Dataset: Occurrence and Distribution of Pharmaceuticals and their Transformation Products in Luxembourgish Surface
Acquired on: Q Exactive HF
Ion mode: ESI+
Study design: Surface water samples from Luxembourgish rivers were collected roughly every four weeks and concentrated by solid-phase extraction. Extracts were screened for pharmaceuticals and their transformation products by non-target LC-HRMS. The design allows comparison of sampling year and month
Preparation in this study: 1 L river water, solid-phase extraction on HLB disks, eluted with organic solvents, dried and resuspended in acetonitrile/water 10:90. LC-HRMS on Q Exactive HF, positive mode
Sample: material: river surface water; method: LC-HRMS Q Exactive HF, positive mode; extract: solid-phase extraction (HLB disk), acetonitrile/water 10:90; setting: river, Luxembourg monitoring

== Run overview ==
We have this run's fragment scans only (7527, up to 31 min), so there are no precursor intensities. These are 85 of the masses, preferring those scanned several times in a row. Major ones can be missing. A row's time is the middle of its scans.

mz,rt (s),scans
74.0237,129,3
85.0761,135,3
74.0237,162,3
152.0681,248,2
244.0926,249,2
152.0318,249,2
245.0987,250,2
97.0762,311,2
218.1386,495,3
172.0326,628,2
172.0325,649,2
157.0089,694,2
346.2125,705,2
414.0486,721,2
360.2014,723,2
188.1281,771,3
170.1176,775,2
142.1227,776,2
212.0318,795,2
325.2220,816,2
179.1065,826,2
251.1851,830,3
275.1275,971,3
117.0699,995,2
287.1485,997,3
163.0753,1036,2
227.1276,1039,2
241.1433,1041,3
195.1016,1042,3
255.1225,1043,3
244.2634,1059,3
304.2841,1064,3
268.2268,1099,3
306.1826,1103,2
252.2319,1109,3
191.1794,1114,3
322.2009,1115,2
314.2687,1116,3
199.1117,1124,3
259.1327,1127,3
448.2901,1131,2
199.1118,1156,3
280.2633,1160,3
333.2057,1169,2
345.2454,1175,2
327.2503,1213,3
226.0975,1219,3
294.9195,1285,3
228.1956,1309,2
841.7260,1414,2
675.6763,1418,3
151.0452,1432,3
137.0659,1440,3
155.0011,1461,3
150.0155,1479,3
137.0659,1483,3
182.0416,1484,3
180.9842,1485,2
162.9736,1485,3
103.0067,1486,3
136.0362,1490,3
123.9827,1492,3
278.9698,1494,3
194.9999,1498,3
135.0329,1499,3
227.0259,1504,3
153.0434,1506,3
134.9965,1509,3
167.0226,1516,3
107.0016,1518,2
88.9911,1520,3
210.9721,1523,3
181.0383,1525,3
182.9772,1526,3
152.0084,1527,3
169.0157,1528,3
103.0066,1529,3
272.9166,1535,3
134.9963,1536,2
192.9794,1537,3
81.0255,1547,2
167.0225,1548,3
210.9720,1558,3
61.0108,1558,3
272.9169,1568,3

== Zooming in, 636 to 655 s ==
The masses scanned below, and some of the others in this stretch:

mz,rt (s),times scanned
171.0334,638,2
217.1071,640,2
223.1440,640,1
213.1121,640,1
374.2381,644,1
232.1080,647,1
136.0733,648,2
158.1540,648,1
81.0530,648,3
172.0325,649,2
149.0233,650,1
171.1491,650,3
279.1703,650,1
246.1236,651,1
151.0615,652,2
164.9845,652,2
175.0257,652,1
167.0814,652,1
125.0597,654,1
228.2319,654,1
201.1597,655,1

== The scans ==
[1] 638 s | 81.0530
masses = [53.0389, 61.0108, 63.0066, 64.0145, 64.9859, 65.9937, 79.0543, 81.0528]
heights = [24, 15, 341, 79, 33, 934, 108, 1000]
Tentative composition C5H6N+. What was isolated is the M+1 isotope of that ion.

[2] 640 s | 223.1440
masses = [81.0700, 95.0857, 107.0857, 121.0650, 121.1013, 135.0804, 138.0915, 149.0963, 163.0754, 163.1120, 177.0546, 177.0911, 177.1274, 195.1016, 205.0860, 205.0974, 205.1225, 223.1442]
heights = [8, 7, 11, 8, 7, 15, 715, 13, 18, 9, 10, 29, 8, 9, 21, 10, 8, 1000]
Tentative composition C12H19N2O2+.
Fragment ions:
  138.0915 = C8H12NO+ loss of C4H7NO
  223.1442 = precursor

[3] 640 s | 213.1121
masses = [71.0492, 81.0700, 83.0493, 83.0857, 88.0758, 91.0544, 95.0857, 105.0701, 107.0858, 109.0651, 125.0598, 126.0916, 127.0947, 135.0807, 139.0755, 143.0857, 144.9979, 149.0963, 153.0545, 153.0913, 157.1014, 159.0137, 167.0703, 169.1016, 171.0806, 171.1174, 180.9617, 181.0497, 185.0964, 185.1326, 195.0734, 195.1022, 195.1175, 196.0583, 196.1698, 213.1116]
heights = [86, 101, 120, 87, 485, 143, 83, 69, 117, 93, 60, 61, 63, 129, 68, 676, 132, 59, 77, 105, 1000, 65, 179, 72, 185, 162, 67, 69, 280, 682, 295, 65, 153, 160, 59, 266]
Tentative composition C11H17O4+. This scan alone may not settle the call.

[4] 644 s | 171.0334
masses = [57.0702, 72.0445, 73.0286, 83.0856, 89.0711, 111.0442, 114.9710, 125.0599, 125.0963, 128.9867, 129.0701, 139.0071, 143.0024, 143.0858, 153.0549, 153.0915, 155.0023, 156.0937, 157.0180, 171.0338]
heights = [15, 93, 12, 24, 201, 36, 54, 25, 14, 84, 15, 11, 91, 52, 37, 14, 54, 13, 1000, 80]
Reads as calcium adduct ion (CaC7H10NNa+).

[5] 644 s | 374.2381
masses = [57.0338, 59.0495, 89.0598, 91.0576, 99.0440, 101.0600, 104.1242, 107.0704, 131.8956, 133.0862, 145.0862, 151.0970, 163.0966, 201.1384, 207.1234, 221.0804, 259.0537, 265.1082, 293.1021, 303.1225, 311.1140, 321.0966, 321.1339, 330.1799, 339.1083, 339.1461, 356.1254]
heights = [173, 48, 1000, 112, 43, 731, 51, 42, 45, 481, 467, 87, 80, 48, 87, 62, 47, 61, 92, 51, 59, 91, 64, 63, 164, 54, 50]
C15H36NO9+; most likely C15H32O9 as [M+NH4]+. No structure assigned.
Fragment ions:
  57.0338 = C3H5O+
  59.0495 = C3H7O+
  89.0598 = C4H9O2+
  99.0440 = C5H7O2+
  101.0600 = C5H9O2+
  107.0704 = C4H11O3+
  133.0862 = C6H13O3+
  145.0862 = C7H13O3+
  151.0970 = C6H15O4+
  163.0966 = C7H15O4+
Ranked candidates for C15H32O9 [M+NH4]+:
  1,3-bis[2-[2-(2-hydroxyethoxy)ethoxy]ethoxy]propan-2-ol, OCCOCCOCCOCC(O)COCCOCCOCCO (0.32)
  OCCOCCOCC(COCCOCCO)OCCOCCO (0.07)
  OCCOCCOCCOCCOCCOCCOCC(O)CO (0.04)
  something else (0.57)

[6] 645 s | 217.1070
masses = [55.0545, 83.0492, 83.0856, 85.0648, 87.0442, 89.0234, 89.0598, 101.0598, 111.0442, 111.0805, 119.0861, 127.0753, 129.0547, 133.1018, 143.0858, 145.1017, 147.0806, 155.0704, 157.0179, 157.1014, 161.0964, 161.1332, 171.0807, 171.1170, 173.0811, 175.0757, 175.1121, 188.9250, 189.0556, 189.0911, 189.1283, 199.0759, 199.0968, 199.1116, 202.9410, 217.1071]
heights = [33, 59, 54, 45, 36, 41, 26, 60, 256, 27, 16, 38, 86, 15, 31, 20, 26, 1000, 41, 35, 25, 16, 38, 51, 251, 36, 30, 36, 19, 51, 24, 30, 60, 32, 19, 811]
[M+H]+ of C10H16O5; a weak lead is Lactone G (AA-DEG), O=C1CCCCC(=O)OCCOCCO1 or something close to it.
Fragment ions:
  83.0492 = C5H7O+
  83.0856 = C6H11+
  85.0648 = C5H9O+
  89.0234 = C3H5O3+
  101.0598 = C5H9O2+
  111.0442 = C6H7O2+
  129.0547 = C6H9O3+ loss of C4H8O2
  155.0704 = C8H11O3+ loss of C2H6O2
  173.0811 = C8H13O4+ loss of C2H4O
  199.0968 = C10H15O4+ loss of H2O
  217.1071 = precursor
Ranked candidates for C10H16O5 [M+H]+:
  Lactone G (AA-DEG), O=C1CCCCC(=O)OCCOCCO1 (0.46)
  something else (0.54)

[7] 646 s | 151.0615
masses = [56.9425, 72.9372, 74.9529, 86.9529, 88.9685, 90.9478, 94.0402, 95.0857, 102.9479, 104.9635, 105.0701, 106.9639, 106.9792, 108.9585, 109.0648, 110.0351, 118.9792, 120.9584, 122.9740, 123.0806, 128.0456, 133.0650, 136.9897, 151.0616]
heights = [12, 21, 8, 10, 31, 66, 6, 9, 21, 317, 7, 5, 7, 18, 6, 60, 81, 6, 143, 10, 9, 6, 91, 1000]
Tentative composition C6H7N4O+. Another ion of the same compound would help confirm this.

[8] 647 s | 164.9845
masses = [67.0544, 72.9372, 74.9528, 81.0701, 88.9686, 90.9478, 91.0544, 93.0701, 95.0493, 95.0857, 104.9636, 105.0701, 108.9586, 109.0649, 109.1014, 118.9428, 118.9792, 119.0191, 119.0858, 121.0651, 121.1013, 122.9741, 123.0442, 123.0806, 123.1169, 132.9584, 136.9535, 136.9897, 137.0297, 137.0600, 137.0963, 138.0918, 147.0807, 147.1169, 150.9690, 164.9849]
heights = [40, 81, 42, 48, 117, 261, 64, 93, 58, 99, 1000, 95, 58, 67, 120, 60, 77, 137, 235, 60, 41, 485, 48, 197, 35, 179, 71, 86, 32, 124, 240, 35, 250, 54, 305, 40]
Reads as iron adduct ion (FeC3H9O4+).

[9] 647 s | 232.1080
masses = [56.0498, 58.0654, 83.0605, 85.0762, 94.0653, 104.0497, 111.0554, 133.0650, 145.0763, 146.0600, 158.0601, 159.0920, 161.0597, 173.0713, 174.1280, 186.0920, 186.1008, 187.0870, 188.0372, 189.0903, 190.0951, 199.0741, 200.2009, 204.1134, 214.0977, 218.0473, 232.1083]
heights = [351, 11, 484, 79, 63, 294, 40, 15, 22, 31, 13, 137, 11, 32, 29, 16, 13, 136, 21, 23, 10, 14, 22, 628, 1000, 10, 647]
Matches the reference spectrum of 4-Formylaminoantipyrine. Formula C12H13N3O2, ion [M+H]+, structure Cc1c(NC=O)c(=O)n(-c2ccccc2)n1C.
Fragment ions:
  56.0498 = C3H6N+
  58.0654 = C3H8N+
  83.0605 = C4H7N2+
  85.0762 = C4H9N2+
  94.0653 = C6H8N+
  104.0497 = C7H6N+
  111.0554 = C5H7N2O+
  145.0763 = C9H9N2+ loss of C3H5NO2
  146.0600 = C9H8NO+ loss of C3H6N2O
  158.0601 = C10H8NO+ loss of C2H6N2O
  159.0920 = C10H11N2+ loss of C2H3NO2
  173.0713 = C10H9N2O+ loss of C2H5NO
  187.0870 = C11H11N2O+ loss of CH3NO
  204.1134 = C11H14N3O+ loss of CO
  214.0977 = C12H12N3O+ loss of H2O
  232.1083 = precursor

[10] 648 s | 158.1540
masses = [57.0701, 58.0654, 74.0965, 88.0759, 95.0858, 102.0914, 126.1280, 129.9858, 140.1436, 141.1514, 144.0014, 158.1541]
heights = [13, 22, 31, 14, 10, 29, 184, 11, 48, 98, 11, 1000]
C9H20NO+; most likely C9H19NO as [M+H]+. No structure assigned.
Fragment ions:
  57.0701 = C4H9+
  58.0654 = C3H8N+
  74.0965 = C4H12N+ loss of C5H8O
  88.0759 = C4H10NO+ loss of C5H10
  95.0858 = C7H11+
  102.0914 = C5H12NO+ loss of C4H8
  126.1280 = C8H16N+ loss of CH4O
  140.1436 = C9H18N+ loss of H2O
  158.1541 = precursor

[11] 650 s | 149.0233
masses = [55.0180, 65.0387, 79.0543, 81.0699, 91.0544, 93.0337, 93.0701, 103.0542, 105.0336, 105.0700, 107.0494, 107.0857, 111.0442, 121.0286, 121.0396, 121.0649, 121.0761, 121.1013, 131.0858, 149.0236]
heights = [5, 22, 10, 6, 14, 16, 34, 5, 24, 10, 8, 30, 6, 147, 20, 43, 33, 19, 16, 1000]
Composition C8H5O3+; not identified further.
Fragment ions:
  65.0387 = C5H5+ loss of C3O3
  93.0337 = C6H5O+ loss of C2O2
  105.0336 = C7H5O+ loss of CO2
  121.0286 = C7H5O2+ loss of CO
  149.0236 = precursor

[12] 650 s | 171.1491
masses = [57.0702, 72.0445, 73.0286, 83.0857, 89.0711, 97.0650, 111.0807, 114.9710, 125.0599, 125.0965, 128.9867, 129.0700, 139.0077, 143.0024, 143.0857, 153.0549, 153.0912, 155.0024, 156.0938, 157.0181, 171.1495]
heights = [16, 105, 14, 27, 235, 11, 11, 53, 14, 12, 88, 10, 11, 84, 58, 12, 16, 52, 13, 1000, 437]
Tentative composition C9H19N2O+. Much of the strong signal is not assigned to this ion.

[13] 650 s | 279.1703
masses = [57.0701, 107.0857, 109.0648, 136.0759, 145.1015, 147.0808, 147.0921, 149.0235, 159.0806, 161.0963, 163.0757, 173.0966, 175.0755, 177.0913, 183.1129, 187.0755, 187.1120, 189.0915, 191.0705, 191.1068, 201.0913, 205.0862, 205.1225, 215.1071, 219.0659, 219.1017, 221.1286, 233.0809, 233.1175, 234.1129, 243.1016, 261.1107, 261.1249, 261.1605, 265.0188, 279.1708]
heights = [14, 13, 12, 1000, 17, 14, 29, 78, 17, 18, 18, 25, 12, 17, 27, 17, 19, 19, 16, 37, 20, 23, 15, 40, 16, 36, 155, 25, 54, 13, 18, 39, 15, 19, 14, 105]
C15H23N2O3+; most likely C15H22N2O3 as [M+H]+. No structure assigned.
Fragment ions:
  136.0759 = C8H10NO+
  149.0235 = C8H5O3+
  221.1286 = C12H17N2O2+ loss of C3H6O
  233.1175 = C14H17O3+ loss of CH6N2
  279.1708 = precursor

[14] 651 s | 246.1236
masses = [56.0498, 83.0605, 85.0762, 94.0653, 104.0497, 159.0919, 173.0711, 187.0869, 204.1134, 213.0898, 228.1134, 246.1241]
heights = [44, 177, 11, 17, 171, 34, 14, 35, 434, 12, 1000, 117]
C13H15N3O2, seen as [M+H]+. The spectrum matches 4-Acetamidoantipyrine, CC(=O)Nc1c(C)n(C)n(-c2ccccc2)c1=O (MSI level 2).
Fragment ions:
  56.0498 = C3H6N+
  83.0605 = C4H7N2+
  94.0653 = C6H8N+
  104.0497 = C7H6N+
  159.0919 = C10H11N2+ loss of C3H5NO2
  173.0711 = C10H9N2O+ loss of C3H7NO
  187.0869 = C11H11N2O+ (*c1c(C)n(C)n(-c2ccccc2)c1=O)
  204.1134 = C11H14N3O+ loss of C2H2O
  228.1134 = C13H14N3O+ loss of H2O
  246.1241 = precursor

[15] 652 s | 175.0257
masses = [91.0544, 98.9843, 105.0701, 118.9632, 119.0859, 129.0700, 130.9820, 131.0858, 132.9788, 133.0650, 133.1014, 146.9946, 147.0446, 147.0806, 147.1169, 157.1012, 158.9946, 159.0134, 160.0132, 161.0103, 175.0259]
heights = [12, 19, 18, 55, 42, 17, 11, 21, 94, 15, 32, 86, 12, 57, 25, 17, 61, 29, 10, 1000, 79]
Reads as calcium adduct ion (CaC3H12O4Na+).

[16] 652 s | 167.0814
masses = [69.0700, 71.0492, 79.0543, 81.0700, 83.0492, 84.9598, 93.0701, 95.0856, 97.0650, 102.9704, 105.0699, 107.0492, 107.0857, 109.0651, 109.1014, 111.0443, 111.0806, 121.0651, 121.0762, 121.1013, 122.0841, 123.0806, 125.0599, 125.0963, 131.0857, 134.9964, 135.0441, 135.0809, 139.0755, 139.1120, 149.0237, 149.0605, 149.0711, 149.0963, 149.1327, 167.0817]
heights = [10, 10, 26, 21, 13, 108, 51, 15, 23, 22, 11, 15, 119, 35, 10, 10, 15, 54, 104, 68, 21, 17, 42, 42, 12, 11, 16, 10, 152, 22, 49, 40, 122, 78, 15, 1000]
C8H11N2O2+; most likely C8H10N2O2 as [M+H]+. No structure assigned.

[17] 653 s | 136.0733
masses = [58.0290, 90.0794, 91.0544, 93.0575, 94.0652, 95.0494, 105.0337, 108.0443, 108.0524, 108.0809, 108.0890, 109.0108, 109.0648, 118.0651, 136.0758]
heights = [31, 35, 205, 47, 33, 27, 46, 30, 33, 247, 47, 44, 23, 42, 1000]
Composition C8H10NO+; not identified further.
Fragment ions:
  58.0290 = C2H4NO+ loss of C6H6
  91.0544 = C7H7+ loss of CH3NO
  94.0652 = C6H8N+ loss of C2H2O
  95.0494 = C6H7O+ loss of C2H3N
  105.0337 = C7H5O+ loss of CH5N
  108.0443 = C6H6NO+ loss of C2H4
  108.0809 = C7H10N+ loss of CO
  109.0648 = C7H9O+ loss of HCN
  118.0651 = C8H8N+ loss of H2O
  136.0758 = precursor

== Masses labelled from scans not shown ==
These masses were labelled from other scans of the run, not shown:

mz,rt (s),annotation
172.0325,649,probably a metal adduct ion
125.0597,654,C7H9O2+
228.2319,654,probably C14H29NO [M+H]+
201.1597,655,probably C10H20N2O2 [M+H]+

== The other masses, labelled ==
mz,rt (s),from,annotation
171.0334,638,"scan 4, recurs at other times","probably a calcium adduct ion (perhaps background, or a peak's tail)"
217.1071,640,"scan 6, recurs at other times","tentatively Lactone G (AA-DEG) or an isomer, C10H16O5 [M+H]+, usually a lab contaminant (perhaps background, or a peak's tail)"
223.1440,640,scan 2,tentatively C12H19N2O2+
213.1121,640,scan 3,tentatively C11H17O4+
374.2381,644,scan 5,probably C15H32O9 [M+NH4]+
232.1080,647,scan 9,"putatively 4-Formylaminoantipyrine, C12H13N3O2 [M+H]+"
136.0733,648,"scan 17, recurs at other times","C8H10NO+ (perhaps background, or a peak's tail)"
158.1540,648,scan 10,probably C9H19NO [M+H]+
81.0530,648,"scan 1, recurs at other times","perhaps an isotope peak of C5H6N+ (perhaps background, or a peak's tail)"
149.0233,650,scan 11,C8H5O3+
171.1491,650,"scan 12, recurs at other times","tentatively C9H19N2O+ (the spectrum may be mixed) (perhaps background, or a peak's tail)"
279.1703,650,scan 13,probably C15H22N2O3 [M+H]+
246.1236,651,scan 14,"putatively 4-Acetamidoantipyrine, C13H15N3O2 [M+H]+"
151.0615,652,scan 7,tentatively C6H7N4O+
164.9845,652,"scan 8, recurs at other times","probably an iron adduct ion (perhaps background, or a peak's tail)"
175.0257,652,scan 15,probably a calcium adduct ion
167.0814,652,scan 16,probably C8H10N2O2 [M+H]+